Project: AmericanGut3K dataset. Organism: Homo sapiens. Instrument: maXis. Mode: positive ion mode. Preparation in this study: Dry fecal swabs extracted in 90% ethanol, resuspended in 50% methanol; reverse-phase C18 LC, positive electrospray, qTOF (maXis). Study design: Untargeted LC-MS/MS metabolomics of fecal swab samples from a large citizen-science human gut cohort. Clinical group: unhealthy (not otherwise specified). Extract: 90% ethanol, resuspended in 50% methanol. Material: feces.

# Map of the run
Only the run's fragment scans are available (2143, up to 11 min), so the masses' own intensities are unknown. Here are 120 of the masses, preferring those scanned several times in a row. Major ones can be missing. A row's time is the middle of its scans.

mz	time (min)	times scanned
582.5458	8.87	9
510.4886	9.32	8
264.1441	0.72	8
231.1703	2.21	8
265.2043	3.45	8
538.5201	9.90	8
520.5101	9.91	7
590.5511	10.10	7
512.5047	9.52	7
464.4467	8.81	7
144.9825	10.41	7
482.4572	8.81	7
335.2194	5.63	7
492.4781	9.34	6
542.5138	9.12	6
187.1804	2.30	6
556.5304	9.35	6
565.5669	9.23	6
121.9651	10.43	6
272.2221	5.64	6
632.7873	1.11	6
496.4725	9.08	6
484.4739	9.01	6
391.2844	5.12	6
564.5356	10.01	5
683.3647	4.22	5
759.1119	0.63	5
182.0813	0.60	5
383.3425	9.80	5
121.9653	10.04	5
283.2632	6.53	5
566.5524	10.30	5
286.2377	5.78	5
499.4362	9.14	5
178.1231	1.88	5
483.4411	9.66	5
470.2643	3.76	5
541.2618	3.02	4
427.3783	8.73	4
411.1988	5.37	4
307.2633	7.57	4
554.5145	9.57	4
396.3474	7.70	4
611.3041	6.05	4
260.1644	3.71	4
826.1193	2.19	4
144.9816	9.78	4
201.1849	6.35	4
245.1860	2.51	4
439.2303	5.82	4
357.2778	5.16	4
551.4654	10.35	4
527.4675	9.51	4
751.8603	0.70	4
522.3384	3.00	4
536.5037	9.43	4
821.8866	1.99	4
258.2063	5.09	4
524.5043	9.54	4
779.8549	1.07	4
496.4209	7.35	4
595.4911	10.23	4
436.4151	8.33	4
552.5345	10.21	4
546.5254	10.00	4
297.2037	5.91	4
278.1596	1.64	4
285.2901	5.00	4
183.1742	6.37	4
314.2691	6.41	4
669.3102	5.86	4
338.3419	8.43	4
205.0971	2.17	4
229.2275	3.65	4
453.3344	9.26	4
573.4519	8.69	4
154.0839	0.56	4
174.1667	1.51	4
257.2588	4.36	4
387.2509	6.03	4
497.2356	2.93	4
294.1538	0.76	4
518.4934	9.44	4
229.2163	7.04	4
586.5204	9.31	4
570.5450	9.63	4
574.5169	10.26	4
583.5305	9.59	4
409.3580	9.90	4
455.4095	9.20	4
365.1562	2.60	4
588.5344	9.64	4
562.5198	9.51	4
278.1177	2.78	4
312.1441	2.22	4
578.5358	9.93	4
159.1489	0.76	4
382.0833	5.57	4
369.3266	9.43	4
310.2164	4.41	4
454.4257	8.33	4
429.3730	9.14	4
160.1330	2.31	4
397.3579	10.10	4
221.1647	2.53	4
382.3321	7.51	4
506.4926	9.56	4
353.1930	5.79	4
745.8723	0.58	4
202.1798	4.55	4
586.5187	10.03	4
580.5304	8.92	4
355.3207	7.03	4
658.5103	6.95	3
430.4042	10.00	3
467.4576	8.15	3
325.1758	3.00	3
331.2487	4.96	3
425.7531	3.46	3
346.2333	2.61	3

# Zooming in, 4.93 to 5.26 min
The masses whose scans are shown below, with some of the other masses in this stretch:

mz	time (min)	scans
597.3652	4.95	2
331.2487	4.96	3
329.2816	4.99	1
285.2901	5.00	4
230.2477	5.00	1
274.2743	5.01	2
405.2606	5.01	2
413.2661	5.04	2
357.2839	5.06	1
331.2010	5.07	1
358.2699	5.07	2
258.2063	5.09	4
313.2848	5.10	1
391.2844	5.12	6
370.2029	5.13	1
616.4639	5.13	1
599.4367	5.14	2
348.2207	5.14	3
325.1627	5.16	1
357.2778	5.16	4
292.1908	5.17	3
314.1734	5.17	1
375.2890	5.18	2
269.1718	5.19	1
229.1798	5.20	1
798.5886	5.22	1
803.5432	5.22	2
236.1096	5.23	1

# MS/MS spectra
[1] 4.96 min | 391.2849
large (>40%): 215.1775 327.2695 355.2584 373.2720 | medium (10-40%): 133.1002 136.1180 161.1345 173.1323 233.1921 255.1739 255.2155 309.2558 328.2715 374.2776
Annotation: C24H39O4+; most likely C24H38O4 as [M+H]+. No structure assigned.

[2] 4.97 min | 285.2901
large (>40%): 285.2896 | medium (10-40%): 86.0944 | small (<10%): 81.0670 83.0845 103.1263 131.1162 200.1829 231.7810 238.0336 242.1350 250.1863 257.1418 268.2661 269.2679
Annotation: C17H37N2O+; most likely C17H36N2O as [M+H]+. No structure assigned.

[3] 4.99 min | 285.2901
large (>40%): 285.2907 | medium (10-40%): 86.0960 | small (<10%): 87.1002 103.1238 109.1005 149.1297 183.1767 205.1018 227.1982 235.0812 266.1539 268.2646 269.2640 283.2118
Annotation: C17H37N2O+; most likely C17H36N2O as [M+H]+. No structure assigned.

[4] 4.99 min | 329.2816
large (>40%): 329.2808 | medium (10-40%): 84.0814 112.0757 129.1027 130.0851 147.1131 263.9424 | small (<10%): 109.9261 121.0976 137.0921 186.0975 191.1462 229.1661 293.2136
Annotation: Small ions: 112.0757 C6H10NO+. No confident formula. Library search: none.

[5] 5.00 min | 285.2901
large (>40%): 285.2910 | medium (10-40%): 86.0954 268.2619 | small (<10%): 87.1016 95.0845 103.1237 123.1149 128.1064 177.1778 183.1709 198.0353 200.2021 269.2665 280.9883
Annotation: C17H37N2O+; most likely C17H36N2O as [M+H]+. No structure assigned. This scan alone may not settle the call. (p = 0.92).
Peak assignments: 86.0954 C5H12N+; 95.0845 C7H11+; 103.1237 C5H15N2+; 128.1064 C7H14NO+; 268.2619 C17H34NO+ (loss of NH3); 285.2910 C17H37N2O+ (precursor)

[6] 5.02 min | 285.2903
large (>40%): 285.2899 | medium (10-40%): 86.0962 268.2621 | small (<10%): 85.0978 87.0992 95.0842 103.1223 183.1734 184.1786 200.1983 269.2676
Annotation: C17H37N2O+; most likely C17H36N2O as [M+H]+. No structure assigned. (p = 0.98).
Peak assignments: 86.0962 C5H12N+; 103.1223 C5H15N2+; 183.1734 C12H23O+; 268.2621 C17H34NO+ (loss of NH3); 285.2899 C17H37N2O+ (precursor)
Structure candidates for C17H36N2O [M+H]+, most likely first: N-(5-aminopentyl)dodecanamide, CCCCCCCCCCCC(=O)NCCCCCN (in silico): 0.09; 7-amino-N-decylheptanamide, CCCCCCCCCCNC(=O)CCCCCCN: 0.05; N-(6-aminohexyl)undecanamide, CCCCCCCCCCC(=O)NCCCCCCN: 0.03; none of these: 0.83

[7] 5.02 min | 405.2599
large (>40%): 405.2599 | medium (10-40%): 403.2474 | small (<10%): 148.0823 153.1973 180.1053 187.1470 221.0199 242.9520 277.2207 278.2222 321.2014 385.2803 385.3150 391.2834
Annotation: No confident formula. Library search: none.

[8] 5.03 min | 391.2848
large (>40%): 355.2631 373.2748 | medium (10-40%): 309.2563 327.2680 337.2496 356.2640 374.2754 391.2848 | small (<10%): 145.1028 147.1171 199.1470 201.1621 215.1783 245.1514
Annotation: Ion formula C24H39O4+; adduct and structure open. This scan alone may not settle the call.

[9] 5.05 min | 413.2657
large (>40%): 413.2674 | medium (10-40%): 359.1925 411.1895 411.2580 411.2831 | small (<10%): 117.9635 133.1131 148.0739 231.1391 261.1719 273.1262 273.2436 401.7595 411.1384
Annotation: Appears at about the same time as scan 1, and together they fit one molecule, C24H38O4, as [M+H]+ there and [M+Na]+ here. So this ion is probably C24H38NaO4+.

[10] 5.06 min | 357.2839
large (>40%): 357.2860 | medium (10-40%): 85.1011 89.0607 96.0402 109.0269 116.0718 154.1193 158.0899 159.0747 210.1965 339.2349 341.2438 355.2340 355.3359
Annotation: Small ions: 85.1011 C6H13+. No confident formula. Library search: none.

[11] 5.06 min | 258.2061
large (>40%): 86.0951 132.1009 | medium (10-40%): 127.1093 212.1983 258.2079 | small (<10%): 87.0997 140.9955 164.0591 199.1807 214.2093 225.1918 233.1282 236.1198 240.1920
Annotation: Ion formula C14H28NO3+; adduct and structure open. This scan alone may not settle the call.

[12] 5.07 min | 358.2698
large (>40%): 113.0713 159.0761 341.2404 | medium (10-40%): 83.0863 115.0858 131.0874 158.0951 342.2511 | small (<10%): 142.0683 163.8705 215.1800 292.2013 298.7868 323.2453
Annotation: C18H36N3O4+; most likely C18H35N3O4 as [M+H]+. No structure assigned. (p = 0.83).
Peak assignments: 83.0863 C6H11+; 113.0713 C5H9N2O+; 115.0858 C5H11N2O+; 158.0951 C11H12N+; 159.0761 C6H11N2O3+; 292.2013 C16H26N3O2+

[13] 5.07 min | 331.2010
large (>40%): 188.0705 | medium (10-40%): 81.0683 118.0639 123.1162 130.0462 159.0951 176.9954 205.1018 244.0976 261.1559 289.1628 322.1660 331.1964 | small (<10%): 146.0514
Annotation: Likely Trp-C8:0, CCCCCCCC(=O)NC(Cc1c[nH]c2ccccc12)C(=O)O or a close isomer (C19H26N2O3, [M+H]+).

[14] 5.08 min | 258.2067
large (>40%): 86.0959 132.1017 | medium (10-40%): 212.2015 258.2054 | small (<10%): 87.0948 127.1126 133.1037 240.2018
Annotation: [M+H]+ of C14H27NO3; a weak lead is GABA-C10:0, CCCCCCCCCC(=O)NCCCC(=O)O or something close to it. This scan alone may not settle the call. (p = 0.64).
Peak assignments: 86.0959 C5H12N+; 132.1017 C6H14NO2+; 258.2054 C14H28NO3+ (precursor)
Structure candidates for C14H27NO3 [M+H]+, most likely first: GABA-C10:0, CCCCCCCCCC(=O)NCCCC(=O)O: 0.38; none of these: 0.62

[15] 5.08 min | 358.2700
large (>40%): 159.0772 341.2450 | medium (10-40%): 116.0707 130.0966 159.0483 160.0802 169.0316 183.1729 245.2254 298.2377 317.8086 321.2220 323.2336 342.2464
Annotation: Ion formula probably C18H36N3O4+.

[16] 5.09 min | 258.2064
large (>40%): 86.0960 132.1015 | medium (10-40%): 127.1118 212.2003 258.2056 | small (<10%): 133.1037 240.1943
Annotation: C14H28NO3+; most likely C14H27NO3 as [M+H]+. No structure assigned. (p = 1.00).
Peak assignments: 86.0960 C5H12N+; 127.1118 C8H15O+; 132.1015 C6H14NO2+; 212.2003 C13H26NO+ (loss of CH2O2); 240.1943 C14H26NO2+ (loss of H2O); 258.2056 C14H28NO3+ (precursor)
Structure candidates for C14H27NO3 [M+H]+, most likely first: Leu-C8:0, CCCCCCCC(=O)NC(CC(C)C)C(=O)O: 0.14; 3-methyl-2-(octanoylamino)pentanoic acid, CCCCCCCC(=O)NC(C(=O)O)C(C)CC (in silico): 0.06; none of these: 0.80

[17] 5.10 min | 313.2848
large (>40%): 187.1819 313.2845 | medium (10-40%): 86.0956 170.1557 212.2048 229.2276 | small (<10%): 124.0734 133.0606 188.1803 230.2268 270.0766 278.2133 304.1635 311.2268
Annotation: Ion formula probably C18H37N2O2+.

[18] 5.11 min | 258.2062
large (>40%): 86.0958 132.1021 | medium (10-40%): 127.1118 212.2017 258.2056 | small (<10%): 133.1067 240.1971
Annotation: C14H28NO3+; most likely C14H27NO3 as [M+H]+. No structure assigned. (p = 1.00).
Peak assignments: 86.0958 C5H12N+; 127.1118 C8H15O+; 132.1021 C6H14NO2+; 258.2056 C14H28NO3+ (precursor)
Structure candidates for C14H27NO3 [M+H]+, most likely first: Leu-C8:0, CCCCCCCC(=O)NC(CC(C)C)C(=O)O: 0.14; 3-methyl-2-(octanoylamino)pentanoic acid, CCCCCCCC(=O)NC(C(=O)O)C(C)CC (in silico): 0.06; none of these: 0.80

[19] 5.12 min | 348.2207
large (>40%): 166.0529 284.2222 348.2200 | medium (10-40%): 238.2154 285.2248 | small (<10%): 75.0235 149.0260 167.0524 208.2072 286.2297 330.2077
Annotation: C17H34NO4S+; most likely C17H33NO4S as [M+H]+. No structure assigned. (p = 0.98).
Peak assignments: 149.0260 C5H9O3S+; 166.0529 C5H12NO3S+; 167.0524 C9H11OS+; 238.2154 C15H28NO+; 284.2222 C16H30NO3+ (loss of CH4OS); 348.2200 C17H34NO4S+ (precursor)
Structure candidates for C17H33NO4S [M+H]+, most likely first: 2-(dodecanoylamino)-4-methylsulfinylbutanoic acid, CCCCCCCCCCCC(=O)NC(CCS(C)=O)C(=O)O (in silico): 0.15; none of these: 0.85

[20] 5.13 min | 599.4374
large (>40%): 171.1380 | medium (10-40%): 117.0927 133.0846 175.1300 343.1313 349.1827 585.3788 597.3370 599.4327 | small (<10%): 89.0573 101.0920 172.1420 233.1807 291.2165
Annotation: Tentatively PPG (10), CC(O)COC(C)COC(C)COC(C)COC(C)COC(C)COC(C)COC(C)COC(C)COC(C)CO (C30H62O11, [M+H]+). This scan alone may not settle the call. (p = 0.56).
Peak assignments: 133.0846 C6H13O3+; 171.1380 C10H19O2+; 291.2165 C15H31O5+; 599.4327 C30H63O11+ (precursor)
Structure candidates for C30H62O11 [M+H]+, most likely first: PPG (10), CC(O)COC(C)COC(C)COC(C)COC(C)COC(C)COC(C)COC(C)COC(C)COC(C)CO: 0.56; CC(O)COC(C)COC(C)COC(C)COC(C)COCC(C)OCC(C)OCC(C)OCC(C)OCC(C)O: 0.15; none of these: 0.29

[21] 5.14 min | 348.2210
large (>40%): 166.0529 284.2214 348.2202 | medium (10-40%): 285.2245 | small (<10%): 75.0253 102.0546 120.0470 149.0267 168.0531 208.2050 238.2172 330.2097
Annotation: C17H34NO4S+; most likely C17H33NO4S as [M+H]+. No structure assigned. (p = 0.98).
Peak assignments: 75.0253 C3H7S+; 120.0470 C4H10NOS+; 149.0267 C5H9O3S+; 166.0529 C5H12NO3S+; 208.2050 C14H26N+; 284.2214 C16H30NO3+ (loss of CH4OS); 330.2097 C17H32NO3S+ (loss of H2O); 348.2202 C17H34NO4S+ (precursor)
Structure candidates for C17H33NO4S [M+H]+, most likely first: 2-(dodecanoylamino)-4-methylsulfinylbutanoic acid, CCCCCCCCCCCC(=O)NC(CCS(C)=O)C(=O)O (in silico): 0.15; none of these: 0.85

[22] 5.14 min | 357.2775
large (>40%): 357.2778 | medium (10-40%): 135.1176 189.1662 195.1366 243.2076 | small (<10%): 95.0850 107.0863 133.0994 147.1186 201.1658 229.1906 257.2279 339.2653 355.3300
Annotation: Ion formula C24H37O2+; adduct and structure open. This scan alone may not settle the call.

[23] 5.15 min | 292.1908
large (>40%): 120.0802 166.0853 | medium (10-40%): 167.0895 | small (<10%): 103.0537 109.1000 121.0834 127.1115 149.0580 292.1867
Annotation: [M+H]+ of Phe-C8:0 (C17H25NO3); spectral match. CCCCCCCC(=O)NC(Cc1ccccc1)C(=O)O.
Peak assignments: 103.0537 C8H7+; 109.1000 C8H13+; 120.0802 C8H10N+ phenylalanine immonium; 127.1115 C8H15O+ (piece *C(=O)CCCCCCC); 166.0853 C9H12NO2+ (piece *NC(Cc1ccccc1)C(=O)O); 292.1867 C17H26NO3+ (precursor)

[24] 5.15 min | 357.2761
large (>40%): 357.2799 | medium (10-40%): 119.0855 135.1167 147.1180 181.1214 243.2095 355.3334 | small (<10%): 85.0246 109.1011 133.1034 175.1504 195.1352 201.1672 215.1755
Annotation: Small ions: 135.1167 C10H15+, 119.0855 C9H11+, 109.1011 C8H13+. No confident formula. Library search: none.

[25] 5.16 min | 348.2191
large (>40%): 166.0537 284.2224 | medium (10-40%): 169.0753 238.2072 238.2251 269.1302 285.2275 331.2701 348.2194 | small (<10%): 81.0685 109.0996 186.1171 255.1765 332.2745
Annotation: Ion formula probably C17H34NO4S+. This scan alone may not settle the call.

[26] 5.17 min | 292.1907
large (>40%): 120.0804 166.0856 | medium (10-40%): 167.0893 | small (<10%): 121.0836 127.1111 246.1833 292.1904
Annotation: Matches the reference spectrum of Phe-C8:0. Formula C17H25NO3, ion [M+H]+, structure CCCCCCCC(=O)NC(Cc1ccccc1)C(=O)O.
Peak assignments: 120.0804 C8H10N+ phenylalanine immonium; 127.1111 C8H15O+ (piece *C(=O)CCCCCCC); 166.0856 C9H12NO2+ (piece *NC(Cc1ccccc1)C(=O)O); 292.1904 C17H26NO3+ (precursor)

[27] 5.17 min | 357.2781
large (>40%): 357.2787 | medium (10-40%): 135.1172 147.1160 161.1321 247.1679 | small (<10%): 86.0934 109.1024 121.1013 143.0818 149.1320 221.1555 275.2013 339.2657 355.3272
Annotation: Ion formula probably C24H37O2+.

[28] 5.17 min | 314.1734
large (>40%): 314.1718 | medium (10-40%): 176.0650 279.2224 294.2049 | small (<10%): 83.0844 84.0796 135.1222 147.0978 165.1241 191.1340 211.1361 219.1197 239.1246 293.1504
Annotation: Elutes with scan 23, and the two masses fit one molecule, C17H25NO3, as [M+H]+ there and [M+Na]+ here. So this ion is probably C17H25NNaO3+.

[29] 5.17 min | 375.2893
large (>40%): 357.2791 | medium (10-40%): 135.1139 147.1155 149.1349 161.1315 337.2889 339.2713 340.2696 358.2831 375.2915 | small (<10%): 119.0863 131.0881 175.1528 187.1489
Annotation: Ion formula C24H39O3+; adduct and structure open.

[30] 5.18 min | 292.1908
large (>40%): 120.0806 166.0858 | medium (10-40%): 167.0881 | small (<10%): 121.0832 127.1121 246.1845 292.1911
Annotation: Ion formula C17H26NO3+; adduct and structure open. (p = 1.00).
Peak assignments: 120.0806 C8H10N+; 127.1121 C8H15O+; 166.0858 C9H12NO2+; 246.1845 C16H24NO+ (loss of CH2O2); 292.1911 C17H26NO3+ (precursor)

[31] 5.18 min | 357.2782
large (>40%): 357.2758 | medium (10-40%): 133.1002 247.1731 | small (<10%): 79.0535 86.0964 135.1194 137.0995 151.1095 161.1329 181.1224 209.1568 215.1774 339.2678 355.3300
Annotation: Neutral losses: H2O to 339.2678. Small ions: 86.0964 C5H12N+. Often a marker: 86.0964 (leucine or isoleucine immonium); isomers are possible. No confident formula. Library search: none.

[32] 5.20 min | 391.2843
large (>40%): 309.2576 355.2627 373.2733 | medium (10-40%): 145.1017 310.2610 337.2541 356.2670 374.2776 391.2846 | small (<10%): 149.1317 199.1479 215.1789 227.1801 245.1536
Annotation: Tentatively 12-Ketolithocholic acid, CC(CCC(=O)O)C1CCC2C3CCC4CC(O)CCC4(C)C3CC(=O)C12C (C24H38O4, [M+H]+). (p = 0.60).
Peak assignments: 145.1017 C11H13+; 149.1317 C11H17+; 199.1479 C15H19+; 215.1789 C16H23+; 245.1536 C16H21O2+; 309.2576 C23H33+; 355.2627 C24H35O2+ (loss of 2 H2O); 373.2733 C24H37O3+ (loss of H2O); 391.2846 C24H39O4+ (precursor)
Structure candidates for C24H38O4 [M+H]+, most likely first: 12-Ketolithocholic acid, CC(CCC(=O)O)C1CCC2C3CCC4CC(O)CCC4(C)C3CC(=O)C12C: 0.60; CC(CCC(=O)O)C1CCC2C3CCC4CCCCC4(C)C3C(=O)C(O)C12C: 0.07; 3beta-Hydroxy-11-oxo-5beta-cholan-24-oic Acid, CC(CCC(=O)O)C1CCC2C3CCC4CC(O)CCC4(C)C3C(=O)CC12C: 0.04; 3a,7k-chenodeoxy-cholic-acid, CC(CCC(=O)O)C1CCC2C3C(=O)CC4CC(O)CCC4(C)C3CCC12C: 0.04; 7beta-Hydroxy-12-oxo-5beta-cholan-24-oic Acid, CC(CCC(=O)O)C1CCC2C3C(O)CC4CCCCC4(C)C3CC(=O)C12C: 0.04; none of these: 0.21

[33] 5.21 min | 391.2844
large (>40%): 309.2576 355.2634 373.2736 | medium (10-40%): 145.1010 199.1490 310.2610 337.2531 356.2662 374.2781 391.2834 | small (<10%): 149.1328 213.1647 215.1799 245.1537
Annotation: [M+H]+, C24H38O4, CC(CCC(=O)O)C1CCC2C3CCC4CC(O)CCC4(C)C3CC(=O)C12C, 12-Ketolithocholic acid [level 2].
Peak assignments: 145.1010 C11H13+; 149.1328 C11H17+; 245.1537 C16H21O2+; 309.2576 C23H33+; 373.2736 C24H37O3+ (loss of H2O); 391.2834 C24H39O4+ (precursor)

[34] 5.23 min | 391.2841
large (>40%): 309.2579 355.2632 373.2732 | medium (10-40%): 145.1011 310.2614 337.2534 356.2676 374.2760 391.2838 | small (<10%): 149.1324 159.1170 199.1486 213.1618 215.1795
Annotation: C24H38O4, seen as [M+H]+. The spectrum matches 12-Ketolithocholic acid, CC(CCC(=O)O)C1CCC2C3CCC4CC(O)CCC4(C)C3CC(=O)C12C (MSI level 2).
Peak assignments: 145.1011 C11H13+; 149.1324 C11H17+; 199.1486 C15H19+; 215.1795 C16H23+; 355.2632 C24H35O2+ (loss of 2 H2O); 373.2732 C24H37O3+ (loss of H2O); 391.2838 C24H39O4+ (precursor)

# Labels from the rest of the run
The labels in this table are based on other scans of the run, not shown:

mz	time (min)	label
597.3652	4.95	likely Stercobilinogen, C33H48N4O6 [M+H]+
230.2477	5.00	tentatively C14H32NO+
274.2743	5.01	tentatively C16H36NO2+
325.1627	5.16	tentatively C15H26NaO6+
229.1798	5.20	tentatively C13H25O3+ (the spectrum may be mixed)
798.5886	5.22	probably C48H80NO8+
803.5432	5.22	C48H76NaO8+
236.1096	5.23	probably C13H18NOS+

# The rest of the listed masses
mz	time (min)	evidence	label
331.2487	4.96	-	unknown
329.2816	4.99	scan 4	unknown
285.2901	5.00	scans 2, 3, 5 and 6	probably C17H36N2O [M+H]+
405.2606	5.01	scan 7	unknown
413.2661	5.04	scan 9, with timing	probably [M+Na]+ of the molecule that gives 391.2844 (putatively 12-Ketolithocholic acid)
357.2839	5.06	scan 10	unknown
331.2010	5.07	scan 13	likely Trp-C8:0 or an isomer, C19H26N2O3 [M+H]+
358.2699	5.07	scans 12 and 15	probably C18H35N3O4 [M+H]+
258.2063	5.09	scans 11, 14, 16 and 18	tentatively GABA-C10:0 or an isomer, C14H27NO3 [M+H]+
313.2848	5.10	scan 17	tentatively C18H37N2O2+
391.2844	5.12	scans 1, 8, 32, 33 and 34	putatively 12-Ketolithocholic acid, C24H38O4 [M+H]+
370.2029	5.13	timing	probably [M+Na]+ of the molecule that gives 348.2207 (C17H33NO4S)
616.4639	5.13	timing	probably [M+NH4]+ of the molecule that gives 599.4367 (tentatively PPG (10)), usually a lab contaminant
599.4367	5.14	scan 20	tentatively PPG (10), C30H62O11 [M+H]+, usually a lab contaminant
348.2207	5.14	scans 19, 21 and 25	probably C17H33NO4S [M+H]+
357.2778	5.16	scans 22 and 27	probably C24H37O2+
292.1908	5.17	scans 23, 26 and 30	putatively Phe-C8:0, C17H25NO3 [M+H]+
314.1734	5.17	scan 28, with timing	probably [M+Na]+ of the molecule that gives 292.1908 (putatively Phe-C8:0)
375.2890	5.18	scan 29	probably C24H39O3+
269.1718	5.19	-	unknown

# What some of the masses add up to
- At 5.12 min, 2 masses probably come from one molecule, putatively 12-Ketolithocholic acid (C24H38O4): 391.2844 [M+H]+ and 413.2661 [M+Na]+.
- At 5.14 min, 2 masses probably come from one molecule, tentatively PPG (10) (C30H62O11), usually a lab contaminant: 599.4367 [M+H]+ and 616.4639 [M+NH4]+.
- At 5.14 min, 2 masses probably come from one molecule, C17H33NO4S: 348.2207 [M+H]+ and 370.2029 [M+Na]+.
- At 5.17 min, 2 masses probably come from one molecule, putatively Phe-C8:0 (C17H25NO3): 292.1908 [M+H]+ and 314.1734 [M+Na]+.